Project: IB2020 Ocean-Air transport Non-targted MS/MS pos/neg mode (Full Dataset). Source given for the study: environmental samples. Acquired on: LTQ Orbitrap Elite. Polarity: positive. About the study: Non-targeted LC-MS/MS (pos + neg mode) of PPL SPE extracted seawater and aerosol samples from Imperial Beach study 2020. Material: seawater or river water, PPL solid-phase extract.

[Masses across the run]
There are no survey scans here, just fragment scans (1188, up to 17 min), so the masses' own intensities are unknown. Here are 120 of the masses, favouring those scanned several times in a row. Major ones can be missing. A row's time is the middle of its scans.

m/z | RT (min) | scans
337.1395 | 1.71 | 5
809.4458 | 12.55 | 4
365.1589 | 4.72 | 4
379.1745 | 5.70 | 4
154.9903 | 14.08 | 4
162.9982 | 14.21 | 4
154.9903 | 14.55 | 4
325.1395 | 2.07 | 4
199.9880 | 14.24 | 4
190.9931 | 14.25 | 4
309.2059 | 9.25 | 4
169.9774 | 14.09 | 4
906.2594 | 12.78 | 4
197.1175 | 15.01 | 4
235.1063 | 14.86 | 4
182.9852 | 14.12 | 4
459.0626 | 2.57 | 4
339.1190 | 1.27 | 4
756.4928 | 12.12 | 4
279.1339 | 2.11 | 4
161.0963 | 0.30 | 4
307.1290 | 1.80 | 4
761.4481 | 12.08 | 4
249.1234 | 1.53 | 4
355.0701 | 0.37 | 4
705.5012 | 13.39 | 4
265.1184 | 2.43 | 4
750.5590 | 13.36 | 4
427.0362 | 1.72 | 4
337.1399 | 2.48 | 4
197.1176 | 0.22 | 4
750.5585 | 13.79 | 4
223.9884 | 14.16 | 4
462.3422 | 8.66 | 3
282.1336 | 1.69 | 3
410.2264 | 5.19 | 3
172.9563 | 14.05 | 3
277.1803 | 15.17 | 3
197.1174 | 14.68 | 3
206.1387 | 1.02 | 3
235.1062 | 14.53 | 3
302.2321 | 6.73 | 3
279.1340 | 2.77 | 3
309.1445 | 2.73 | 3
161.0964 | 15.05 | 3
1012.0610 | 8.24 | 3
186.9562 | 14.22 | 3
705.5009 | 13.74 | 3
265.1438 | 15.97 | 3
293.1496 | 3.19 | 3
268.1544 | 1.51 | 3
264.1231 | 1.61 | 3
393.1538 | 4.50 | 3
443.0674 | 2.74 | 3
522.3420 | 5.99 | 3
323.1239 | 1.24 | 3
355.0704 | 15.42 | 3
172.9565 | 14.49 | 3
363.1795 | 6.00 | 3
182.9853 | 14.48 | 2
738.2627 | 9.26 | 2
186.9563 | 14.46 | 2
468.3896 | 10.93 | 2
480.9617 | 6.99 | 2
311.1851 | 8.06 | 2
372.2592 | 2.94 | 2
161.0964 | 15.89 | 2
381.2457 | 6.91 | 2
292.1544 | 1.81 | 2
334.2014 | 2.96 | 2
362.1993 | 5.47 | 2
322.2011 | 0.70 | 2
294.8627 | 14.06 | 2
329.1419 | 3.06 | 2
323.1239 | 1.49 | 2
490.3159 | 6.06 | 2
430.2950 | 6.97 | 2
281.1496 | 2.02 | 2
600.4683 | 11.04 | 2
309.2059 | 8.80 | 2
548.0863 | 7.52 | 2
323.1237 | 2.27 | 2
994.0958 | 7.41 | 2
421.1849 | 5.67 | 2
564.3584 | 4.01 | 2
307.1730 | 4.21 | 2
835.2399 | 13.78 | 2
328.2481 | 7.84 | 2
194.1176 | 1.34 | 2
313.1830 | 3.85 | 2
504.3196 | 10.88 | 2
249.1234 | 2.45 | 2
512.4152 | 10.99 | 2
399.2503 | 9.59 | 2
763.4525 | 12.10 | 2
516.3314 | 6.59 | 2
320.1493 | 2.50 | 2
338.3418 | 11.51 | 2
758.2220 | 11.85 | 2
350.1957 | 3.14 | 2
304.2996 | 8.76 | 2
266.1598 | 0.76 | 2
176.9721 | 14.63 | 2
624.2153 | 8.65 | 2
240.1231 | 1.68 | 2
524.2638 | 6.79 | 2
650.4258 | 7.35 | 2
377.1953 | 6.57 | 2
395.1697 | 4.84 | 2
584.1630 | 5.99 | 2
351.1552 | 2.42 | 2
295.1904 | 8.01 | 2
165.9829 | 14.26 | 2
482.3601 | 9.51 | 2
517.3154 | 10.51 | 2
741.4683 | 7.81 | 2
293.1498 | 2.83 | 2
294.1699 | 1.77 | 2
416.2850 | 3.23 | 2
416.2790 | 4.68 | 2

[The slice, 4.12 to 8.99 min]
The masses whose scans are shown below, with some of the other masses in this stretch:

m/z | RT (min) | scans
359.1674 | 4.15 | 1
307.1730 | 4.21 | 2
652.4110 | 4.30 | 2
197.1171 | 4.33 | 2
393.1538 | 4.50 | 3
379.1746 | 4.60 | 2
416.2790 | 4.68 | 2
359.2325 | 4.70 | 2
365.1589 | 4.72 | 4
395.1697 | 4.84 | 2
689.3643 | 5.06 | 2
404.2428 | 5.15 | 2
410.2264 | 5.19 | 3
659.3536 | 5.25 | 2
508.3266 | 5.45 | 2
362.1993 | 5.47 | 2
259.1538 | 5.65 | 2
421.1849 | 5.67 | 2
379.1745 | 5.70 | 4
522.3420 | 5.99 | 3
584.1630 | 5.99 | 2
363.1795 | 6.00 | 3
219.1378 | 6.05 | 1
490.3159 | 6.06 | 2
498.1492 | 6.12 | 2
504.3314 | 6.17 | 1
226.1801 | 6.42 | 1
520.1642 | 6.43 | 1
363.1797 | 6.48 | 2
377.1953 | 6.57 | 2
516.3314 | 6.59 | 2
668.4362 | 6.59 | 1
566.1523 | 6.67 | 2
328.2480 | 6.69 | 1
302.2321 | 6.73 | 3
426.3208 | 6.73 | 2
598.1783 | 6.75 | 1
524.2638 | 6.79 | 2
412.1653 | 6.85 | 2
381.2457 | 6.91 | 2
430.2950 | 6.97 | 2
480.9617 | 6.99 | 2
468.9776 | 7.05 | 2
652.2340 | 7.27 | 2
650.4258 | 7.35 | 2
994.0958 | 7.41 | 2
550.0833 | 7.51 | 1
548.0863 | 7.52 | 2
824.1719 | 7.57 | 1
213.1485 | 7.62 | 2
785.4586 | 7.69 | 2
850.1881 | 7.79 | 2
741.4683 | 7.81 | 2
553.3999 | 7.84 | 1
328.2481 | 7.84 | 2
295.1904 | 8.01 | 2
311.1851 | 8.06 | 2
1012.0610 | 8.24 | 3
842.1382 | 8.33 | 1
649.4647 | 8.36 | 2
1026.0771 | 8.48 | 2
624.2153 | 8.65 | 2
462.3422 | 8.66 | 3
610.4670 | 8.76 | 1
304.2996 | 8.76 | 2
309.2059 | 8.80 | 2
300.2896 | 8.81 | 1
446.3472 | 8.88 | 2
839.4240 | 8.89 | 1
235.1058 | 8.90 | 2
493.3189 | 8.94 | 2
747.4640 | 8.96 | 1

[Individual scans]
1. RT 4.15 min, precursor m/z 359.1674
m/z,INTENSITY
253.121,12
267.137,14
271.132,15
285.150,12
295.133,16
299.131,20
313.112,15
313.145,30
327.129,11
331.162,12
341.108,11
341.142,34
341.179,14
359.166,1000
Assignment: Likely metal adduct ion. Estimated probability 0.54.

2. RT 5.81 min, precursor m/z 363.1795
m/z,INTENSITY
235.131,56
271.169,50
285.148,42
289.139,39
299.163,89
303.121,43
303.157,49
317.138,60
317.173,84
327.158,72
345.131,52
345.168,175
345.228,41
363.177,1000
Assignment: Likely formula C20H26O6 ([M+H]+, ion C20H27O6+). Estimated probability 0.95.
Peak formulas, by exact mass: m/z 271.169 C18H23O2+ (C2H4O4 lost); m/z 285.148 C18H21O3+ (C2H6O3 lost); m/z 299.163 C19H23O3+ (CH2O2 + H2O lost); m/z 303.121 C17H19O5+ (C3H8O lost); m/z 317.138 C18H21O5+ (C2H6O lost); m/z 317.173 C19H25O4+ (CH2O2 lost); m/z 327.158 C20H23O4+ (2 H2O lost); m/z 345.168 C20H25O5+ (H2O lost); m/z 363.177 precursor

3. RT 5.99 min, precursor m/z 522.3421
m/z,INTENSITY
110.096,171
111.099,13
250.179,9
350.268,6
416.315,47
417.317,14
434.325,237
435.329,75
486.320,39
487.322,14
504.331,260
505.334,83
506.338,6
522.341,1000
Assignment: Best ion formula, uncertain: C29H48NO7+. Estimated probability 0.70.
Peak formulas, by exact mass: m/z 110.096 C7H12N+; m/z 416.315 C26H42NO3+ (C3H6O4 lost); m/z 434.325 C26H44NO4+ (C3H4O3 lost); m/z 486.320 C29H44NO5+ (2 H2O lost); m/z 504.331 C29H46NO6+ (H2O lost); m/z 522.341 precursor

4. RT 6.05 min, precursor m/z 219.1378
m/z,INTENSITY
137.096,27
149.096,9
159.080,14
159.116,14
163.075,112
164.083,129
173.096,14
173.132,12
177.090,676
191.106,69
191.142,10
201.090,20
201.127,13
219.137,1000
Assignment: Composition C14H19O2+; not identified further. Estimated probability 0.99.
Peak formulas, by exact mass: m/z 163.075 C10H11O2+ (C4H8 lost); m/z 164.083 C10H12O2+•; m/z 177.090 C11H13O2+ (C3H6 lost); m/z 191.106 C12H15O2+ (C2H4 lost); m/z 219.137 precursor

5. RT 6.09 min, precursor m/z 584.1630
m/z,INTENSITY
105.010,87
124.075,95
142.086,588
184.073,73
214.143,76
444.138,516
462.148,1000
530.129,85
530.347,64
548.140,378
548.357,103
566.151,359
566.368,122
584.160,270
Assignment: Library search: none. Formula: undetermined. Losses from the precursor: H2O to 566.151, 2 H2O to 548.140. By mass alone: 142.086 C7H12NO2+, 124.075 C7H10NO+.

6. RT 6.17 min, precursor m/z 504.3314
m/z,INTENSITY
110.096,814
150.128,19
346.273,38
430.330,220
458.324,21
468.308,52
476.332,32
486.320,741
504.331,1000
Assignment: Likely formula C29H45NO6 ([M+H]+, ion C29H46NO6+). Estimated probability 0.92.
Peak formulas, by exact mass: m/z 110.096 C7H12N+; m/z 346.273 C22H36NO2+ (C7H10O4 lost); m/z 430.330 C27H44NO3+ (C2H2O3 lost); m/z 468.308 C29H42NO4+ (2 H2O lost); m/z 486.320 C29H44NO5+ (H2O lost); m/z 504.331 precursor

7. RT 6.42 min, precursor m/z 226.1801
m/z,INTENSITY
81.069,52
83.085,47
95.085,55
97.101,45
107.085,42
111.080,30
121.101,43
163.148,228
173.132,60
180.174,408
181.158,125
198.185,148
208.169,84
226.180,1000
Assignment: Composition C13H24NO2+; not identified further. Estimated probability 1.00.
Peak formulas, by exact mass: m/z 81.069 C6H9+ (C7H15NO2 lost); m/z 83.085 C6H11+ (C7H13NO2 lost); m/z 95.085 C7H11+ (C6H13NO2 lost); m/z 97.101 C7H13+ (C6H11NO2 lost); m/z 107.085 C8H11+ (C5H13NO2 lost); m/z 111.080 C7H11O+ (C6H13NO lost); m/z 121.101 C9H13+ (C4H11NO2 lost); m/z 163.148 C12H19+ (CH5NO2 lost); m/z 173.132 C13H17+ (2 H2O + NH3 lost); m/z 180.174 C12H22N+ (CH2O2 lost); m/z 181.158 C12H21O+ (CH3NO lost); m/z 198.185 C12H24NO+ (CO lost); m/z 208.169 C13H22NO+ (H2O lost); m/z 226.180 precursor

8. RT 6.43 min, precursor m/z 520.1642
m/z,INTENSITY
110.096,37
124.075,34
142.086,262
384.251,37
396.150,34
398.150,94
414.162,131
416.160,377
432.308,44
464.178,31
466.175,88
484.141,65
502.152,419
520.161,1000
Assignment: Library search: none. Formula: undetermined. Losses from the precursor: H2O to 502.152, 2 H2O to 484.141. By mass alone: 142.086 C7H12NO2+, 124.075 C7H10NO+, 110.096 C7H12N+.

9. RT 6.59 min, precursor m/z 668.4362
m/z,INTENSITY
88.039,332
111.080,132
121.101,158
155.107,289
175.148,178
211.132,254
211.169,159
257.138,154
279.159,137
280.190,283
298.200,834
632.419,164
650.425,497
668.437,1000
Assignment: Composition C36H62NO10+; not identified further. Estimated probability 0.93.
Peak formulas, by exact mass: m/z 88.039 C3H6NO2+; m/z 111.080 C7H11O+; m/z 121.101 C9H13+; m/z 155.107 C9H15O2+; m/z 175.148 C13H19+; m/z 211.132 C12H19O3+; m/z 211.169 C13H23O2+; m/z 257.138 C13H21O5+; m/z 279.159 C16H23O4+; m/z 280.190 C16H26NO3+; m/z 298.200 C16H28NO4+; m/z 650.425 C36H60NO9+ (H2O lost); m/z 668.437 precursor

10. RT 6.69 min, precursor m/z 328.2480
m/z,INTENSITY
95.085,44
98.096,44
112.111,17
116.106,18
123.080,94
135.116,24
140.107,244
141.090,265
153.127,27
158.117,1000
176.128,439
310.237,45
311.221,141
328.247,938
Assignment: [M+H]+ of C18H33NO4; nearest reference CC(C)CC1NC(=O)CCCCCCCC(C)OC(=O)CC1O, or a close isomer.
Peak formulas, by exact mass: m/z 112.111 C7H14N+; m/z 116.106 C6H14NO+; m/z 123.080 C8H11O+; m/z 135.116 C10H15+ (C8H19NO4 lost); m/z 140.107 C8H14NO+ (C10H20O3 lost); m/z 158.117 C8H16NO2+ (C10H18O2 lost); m/z 176.128 C8H18NO3+ (C10H16O lost); m/z 310.237 C18H32NO3+ (H2O lost); m/z 328.247 precursor

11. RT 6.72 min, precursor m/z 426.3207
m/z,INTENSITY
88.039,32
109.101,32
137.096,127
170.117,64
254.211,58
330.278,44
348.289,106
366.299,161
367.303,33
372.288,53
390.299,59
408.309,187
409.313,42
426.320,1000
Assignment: Likely formula C24H43NO5 ([M+H]+, ion C24H44NO5+). Estimated probability 0.75.
Peak formulas, by exact mass: m/z 88.039 C3H6NO2+; m/z 109.101 C8H13+; m/z 137.096 C9H13O+; m/z 170.117 C9H16NO2+; m/z 254.211 C15H28NO2+ (C9H16O3 lost); m/z 330.278 C22H36NO+; m/z 348.289 C22H38NO2+ (C2H6O3 lost); m/z 366.299 C22H40NO3+ (C2H4O2 lost); m/z 372.288 C24H38NO2+ (3 H2O lost); m/z 390.299 C24H40NO3+ (2 H2O lost); m/z 408.309 C24H42NO4+ (H2O lost); m/z 426.320 precursor

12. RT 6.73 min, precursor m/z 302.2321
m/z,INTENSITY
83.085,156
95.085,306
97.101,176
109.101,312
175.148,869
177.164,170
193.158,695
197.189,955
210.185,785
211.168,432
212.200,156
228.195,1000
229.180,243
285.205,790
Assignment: Composition C16H32NO4+; not identified further. Estimated probability 0.93.
Peak formulas, by exact mass: m/z 83.085 C6H11+; m/z 95.085 C7H11+; m/z 97.101 C7H13+; m/z 109.101 C8H13+ (C8H19NO4 lost); m/z 175.148 C13H19+; m/z 177.164 C13H21+; m/z 193.158 C13H21O+; m/z 197.189 C13H25O+ (C3H7NO3 lost); m/z 210.185 C13H24NO+ (C3H8O3 lost); m/z 211.168 C13H23O2+ (C3H9NO2 lost); m/z 212.200 C13H26NO+ (C3H6O3 lost); m/z 228.195 C13H26NO2+ (C3H6O2 lost); m/z 229.180 C13H25O3+ (C3H7NO lost); m/z 285.205 C16H29O4+ (NH3 lost)

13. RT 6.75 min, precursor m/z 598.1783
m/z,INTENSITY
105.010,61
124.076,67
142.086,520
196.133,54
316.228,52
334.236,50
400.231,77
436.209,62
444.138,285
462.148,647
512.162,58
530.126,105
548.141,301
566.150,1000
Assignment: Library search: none. Formula: undetermined. Losses from the precursor: CH4O to 566.150. By mass alone: 142.086 C7H12NO2+, 124.076 C7H10NO+.

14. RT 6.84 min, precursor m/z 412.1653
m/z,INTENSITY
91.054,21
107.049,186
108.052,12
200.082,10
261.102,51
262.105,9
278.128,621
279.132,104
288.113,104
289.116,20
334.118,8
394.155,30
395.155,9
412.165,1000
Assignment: [M+H]+ of Coelenteramide (C25H21N3O3); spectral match. c1(O)ccc(-c2cnc(N=C(O)Cc3ccc(O)cc3)c(Cc3ccccc3)n2)cc1.
Peak formulas, by exact mass: m/z 91.054 C7H7+ benzyl/tropylium; m/z 107.049 C7H7O+ hydroxybenzyl; m/z 200.082 C11H10N3O+; m/z 261.102 C17H13N2O+ (*c1ncc(-c2ccc(O)cc2)nc1Cc1ccccc1); m/z 278.128 C17H16N3O+ (C8H6O2 lost); m/z 288.113 C18H14N3O+ (C7H8O2 lost); m/z 334.118 C19H16N3O3+ (*Cc1nc(-c2ccc(O)cc2)cnc1N=C(O)Cc1ccc(O)cc1); m/z 394.155 C25H20N3O2+ (H2O lost); m/z 412.165 precursor

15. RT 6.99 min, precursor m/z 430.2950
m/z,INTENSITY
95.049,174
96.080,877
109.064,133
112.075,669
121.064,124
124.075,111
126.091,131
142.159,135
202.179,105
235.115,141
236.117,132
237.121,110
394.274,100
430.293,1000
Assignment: Best ion formula, uncertain: C26H40NO4+. Estimated probability 0.82.
Peak formulas, by exact mass: m/z 95.049 C6H7O+; m/z 96.080 C6H10N+; m/z 109.064 C7H9O+; m/z 112.075 C6H10NO+; m/z 121.064 C8H9O+; m/z 124.075 C7H10NO+; m/z 126.091 C7H12NO+; m/z 142.159 C9H20N+; m/z 202.179 C11H24NO2+; m/z 430.293 precursor

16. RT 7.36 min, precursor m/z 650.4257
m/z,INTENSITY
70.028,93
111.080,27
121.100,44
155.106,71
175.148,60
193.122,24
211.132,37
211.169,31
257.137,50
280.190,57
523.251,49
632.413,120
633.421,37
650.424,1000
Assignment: Best ion formula, uncertain: C36H60NO9+. Estimated probability 0.61.
Peak formulas, by exact mass: m/z 70.028 C3H4NO+; m/z 111.080 C7H11O+; m/z 121.100 C9H13+; m/z 155.106 C9H15O2+; m/z 175.148 C13H19+; m/z 193.122 C12H17O2+; m/z 211.132 C12H19O3+; m/z 211.169 C13H23O2+; m/z 257.137 C13H21O5+; m/z 280.190 C16H26NO3+; m/z 632.413 C36H58NO8+ (H2O lost); m/z 633.421 C36H59NO8+•; m/z 650.424 precursor

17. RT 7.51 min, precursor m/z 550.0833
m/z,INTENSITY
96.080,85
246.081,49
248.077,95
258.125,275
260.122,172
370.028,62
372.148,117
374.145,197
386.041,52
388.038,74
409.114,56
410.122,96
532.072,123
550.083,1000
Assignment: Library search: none. Formula: undetermined. Losses from the precursor: H2O to 532.072. By mass alone: 96.080 C6H10N+.

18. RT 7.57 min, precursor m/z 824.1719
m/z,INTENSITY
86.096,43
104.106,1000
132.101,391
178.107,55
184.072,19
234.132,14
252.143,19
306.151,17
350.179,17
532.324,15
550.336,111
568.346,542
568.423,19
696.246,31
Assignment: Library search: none. Formula: undetermined. By mass alone: 132.101 C6H14NO2+, 104.106 C5H14NO+. Possible markers: 104.106 (choline).

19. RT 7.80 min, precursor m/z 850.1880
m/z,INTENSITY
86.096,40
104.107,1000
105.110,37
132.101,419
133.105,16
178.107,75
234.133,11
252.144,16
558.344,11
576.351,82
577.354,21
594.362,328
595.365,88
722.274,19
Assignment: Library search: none. Formula: undetermined. By mass alone: 132.101 C6H14NO2+, 104.107 C5H14NO+. Possible markers: 104.107 (choline).

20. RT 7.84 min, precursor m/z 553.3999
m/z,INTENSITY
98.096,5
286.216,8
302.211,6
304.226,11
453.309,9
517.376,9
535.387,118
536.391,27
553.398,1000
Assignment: Best ion formula, uncertain: C34H53N2O4+. Estimated probability 0.50.
Candidates for C34H52N2O4 [M+H]+, with the chance of each: CCCCCCOc1ccc(C(CCCCCCCCC(=NO)c2ccc(OCCCCCC)cc2)=NO)cc1: 0.10; not listed: 0.90
Peak formulas, by exact mass: m/z 98.096 C6H12N+; m/z 286.216 C19H28NO+; m/z 302.211 C19H28NO2+; m/z 304.226 C19H30NO2+; m/z 453.309 C28H41N2O3+ (C6H12O lost); m/z 517.376 C34H49N2O2+ (2 H2O lost); m/z 535.387 C34H51N2O3+ (H2O lost); m/z 553.398 precursor

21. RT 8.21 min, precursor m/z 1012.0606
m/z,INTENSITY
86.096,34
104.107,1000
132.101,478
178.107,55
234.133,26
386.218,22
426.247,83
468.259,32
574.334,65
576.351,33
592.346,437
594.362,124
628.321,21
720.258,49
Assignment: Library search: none. Formula: undetermined. By mass alone: 132.101 C6H14NO2+, 104.107 C5H14NO+. Possible markers: 104.107 (choline).

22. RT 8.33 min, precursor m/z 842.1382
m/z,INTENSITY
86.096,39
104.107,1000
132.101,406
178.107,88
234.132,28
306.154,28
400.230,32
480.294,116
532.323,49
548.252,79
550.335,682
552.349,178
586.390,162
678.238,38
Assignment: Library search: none. Formula: undetermined. By mass alone: 132.101 C6H14NO2+, 104.107 C5H14NO+. Possible markers: 104.107 (choline).

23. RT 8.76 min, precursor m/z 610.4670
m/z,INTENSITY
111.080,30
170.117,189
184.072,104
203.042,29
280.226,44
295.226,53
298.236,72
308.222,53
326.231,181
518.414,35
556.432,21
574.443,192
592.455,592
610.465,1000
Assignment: Composition C35H64NO7+; not identified further. Estimated probability 0.96.
Peak formulas, by exact mass: m/z 111.080 C7H11O+; m/z 170.117 C9H16NO2+; m/z 280.226 C17H30NO2+; m/z 295.226 C18H31O3+; m/z 298.236 C17H32NO3+; m/z 308.222 C18H30NO3+; m/z 326.231 C18H32NO4+; m/z 574.443 C35H60NO5+ (2 H2O lost); m/z 592.455 C35H62NO6+ (H2O lost); m/z 610.465 precursor

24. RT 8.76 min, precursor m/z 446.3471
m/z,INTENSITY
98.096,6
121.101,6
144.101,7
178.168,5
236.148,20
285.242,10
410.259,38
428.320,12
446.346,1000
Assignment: Level 3: LDGTS 14:0 | C24H47NO6 | [M+H]+. The spectrum gives chain length, not branching or attachment site.
Peak formulas, by exact mass: m/z 98.096 C6H12N+; m/z 121.101 C9H13+; m/z 144.101 C7H14NO2+; m/z 236.148 C10H22NO5+; m/z 446.346 precursor

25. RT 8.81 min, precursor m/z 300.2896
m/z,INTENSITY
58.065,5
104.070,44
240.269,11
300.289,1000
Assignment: Likely formula C18H37NO2 ([M+H]+, ion C18H38NO2+). Estimated probability 0.90.
Candidates, with the chance of each: carboxymethyl-dimethyl-tetradecylazanium, CCCCCCCCCCCCCC[N+](C)(C)CC(=O)O as [M]+: 0.15; tetradecyl 2-(dimethylamino)acetate, CCCCCCCCCCCCCCOC(=O)CN(C)C as [M+H]+: 0.06; laurcetium, CCCCCCCCCCCC[N+](C)(C)CC(=O)OCC as [M]+: 0.05; not listed: 0.74
Peak formulas, by exact mass: m/z 58.065 C3H8N+; m/z 104.070 C4H10NO2+ (C14H28 lost); m/z 300.289 precursor

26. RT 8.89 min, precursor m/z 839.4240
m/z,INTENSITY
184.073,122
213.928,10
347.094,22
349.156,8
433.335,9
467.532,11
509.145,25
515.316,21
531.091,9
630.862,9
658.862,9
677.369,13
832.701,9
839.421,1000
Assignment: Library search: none. Formula: undetermined. Losses from the precursor: C6H10O5 to 677.369, C12H20O10 to 515.316.

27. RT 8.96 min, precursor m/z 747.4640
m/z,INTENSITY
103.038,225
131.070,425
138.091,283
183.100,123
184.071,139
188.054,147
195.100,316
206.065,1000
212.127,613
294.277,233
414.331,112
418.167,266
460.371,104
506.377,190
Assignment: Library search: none. Formula: undetermined. By mass alone: 138.091 C8H12NO+, 131.070 C6H11O3+, 103.038 C4H7O3+.

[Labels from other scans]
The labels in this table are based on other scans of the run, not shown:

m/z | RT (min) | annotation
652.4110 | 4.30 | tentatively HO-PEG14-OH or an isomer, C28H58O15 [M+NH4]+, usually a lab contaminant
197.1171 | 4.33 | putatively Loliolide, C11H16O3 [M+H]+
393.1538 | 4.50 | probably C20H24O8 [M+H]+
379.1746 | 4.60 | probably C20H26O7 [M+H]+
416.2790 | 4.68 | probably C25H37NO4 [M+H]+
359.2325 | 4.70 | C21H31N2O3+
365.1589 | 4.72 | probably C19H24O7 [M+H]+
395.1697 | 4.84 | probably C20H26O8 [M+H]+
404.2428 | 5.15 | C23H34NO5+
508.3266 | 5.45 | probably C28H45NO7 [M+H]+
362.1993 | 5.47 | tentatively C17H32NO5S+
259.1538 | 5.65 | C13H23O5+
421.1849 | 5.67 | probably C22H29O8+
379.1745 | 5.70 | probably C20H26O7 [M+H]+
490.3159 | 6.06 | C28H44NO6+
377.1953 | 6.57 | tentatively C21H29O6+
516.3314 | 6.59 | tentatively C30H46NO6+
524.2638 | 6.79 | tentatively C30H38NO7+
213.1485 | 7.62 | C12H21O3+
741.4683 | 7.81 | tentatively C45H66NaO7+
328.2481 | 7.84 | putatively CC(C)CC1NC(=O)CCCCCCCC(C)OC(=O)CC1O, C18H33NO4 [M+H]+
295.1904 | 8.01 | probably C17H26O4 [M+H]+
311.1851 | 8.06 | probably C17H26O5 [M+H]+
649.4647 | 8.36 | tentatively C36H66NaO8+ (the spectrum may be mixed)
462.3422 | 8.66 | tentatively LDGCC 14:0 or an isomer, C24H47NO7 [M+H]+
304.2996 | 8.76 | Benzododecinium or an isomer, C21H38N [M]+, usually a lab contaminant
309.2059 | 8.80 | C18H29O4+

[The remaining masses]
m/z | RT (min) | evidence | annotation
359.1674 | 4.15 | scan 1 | probably a metal adduct ion
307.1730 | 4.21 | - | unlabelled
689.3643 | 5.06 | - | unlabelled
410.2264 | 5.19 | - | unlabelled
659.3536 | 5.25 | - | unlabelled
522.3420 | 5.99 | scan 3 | tentatively C29H48NO7+
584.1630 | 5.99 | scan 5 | unlabelled
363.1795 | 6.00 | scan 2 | probably C20H26O6 [M+H]+
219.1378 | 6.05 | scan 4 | C14H19O2+
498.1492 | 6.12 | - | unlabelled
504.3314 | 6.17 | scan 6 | probably C29H45NO6 [M+H]+
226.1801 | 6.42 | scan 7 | C13H24NO2+
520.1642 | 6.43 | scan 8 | unlabelled
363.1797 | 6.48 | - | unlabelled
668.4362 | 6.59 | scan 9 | C36H62NO10+
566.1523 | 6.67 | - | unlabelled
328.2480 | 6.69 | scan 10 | tentatively CC(C)CC1NC(=O)CCCCCCCC(C)OC(=O)CC1O or an isomer, C18H33NO4 [M+H]+
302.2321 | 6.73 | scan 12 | C16H32NO4+
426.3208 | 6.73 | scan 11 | probably C24H43NO5 [M+H]+
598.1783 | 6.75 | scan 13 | unlabelled
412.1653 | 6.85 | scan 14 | putatively Coelenteramide, C25H21N3O3 [M+H]+
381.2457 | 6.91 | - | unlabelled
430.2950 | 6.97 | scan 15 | tentatively C26H40NO4+
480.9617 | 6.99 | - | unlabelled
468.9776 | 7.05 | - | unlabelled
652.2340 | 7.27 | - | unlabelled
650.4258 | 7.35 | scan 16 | tentatively C36H60NO9+
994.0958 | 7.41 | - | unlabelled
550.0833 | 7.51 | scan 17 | unlabelled
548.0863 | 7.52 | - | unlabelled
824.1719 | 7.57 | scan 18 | unlabelled
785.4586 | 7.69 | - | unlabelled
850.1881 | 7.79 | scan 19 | unlabelled
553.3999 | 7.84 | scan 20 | tentatively C34H53N2O4+
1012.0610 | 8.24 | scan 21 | unlabelled
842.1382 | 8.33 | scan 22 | unlabelled
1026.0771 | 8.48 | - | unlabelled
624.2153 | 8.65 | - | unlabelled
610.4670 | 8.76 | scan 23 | C35H64NO7+
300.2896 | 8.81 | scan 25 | probably C18H37NO2 [M+H]+
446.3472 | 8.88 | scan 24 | LDGTS 14:0, C24H47NO6 [M+H]+
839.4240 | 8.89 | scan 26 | unlabelled
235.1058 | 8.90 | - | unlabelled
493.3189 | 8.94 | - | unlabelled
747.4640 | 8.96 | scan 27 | unlabelled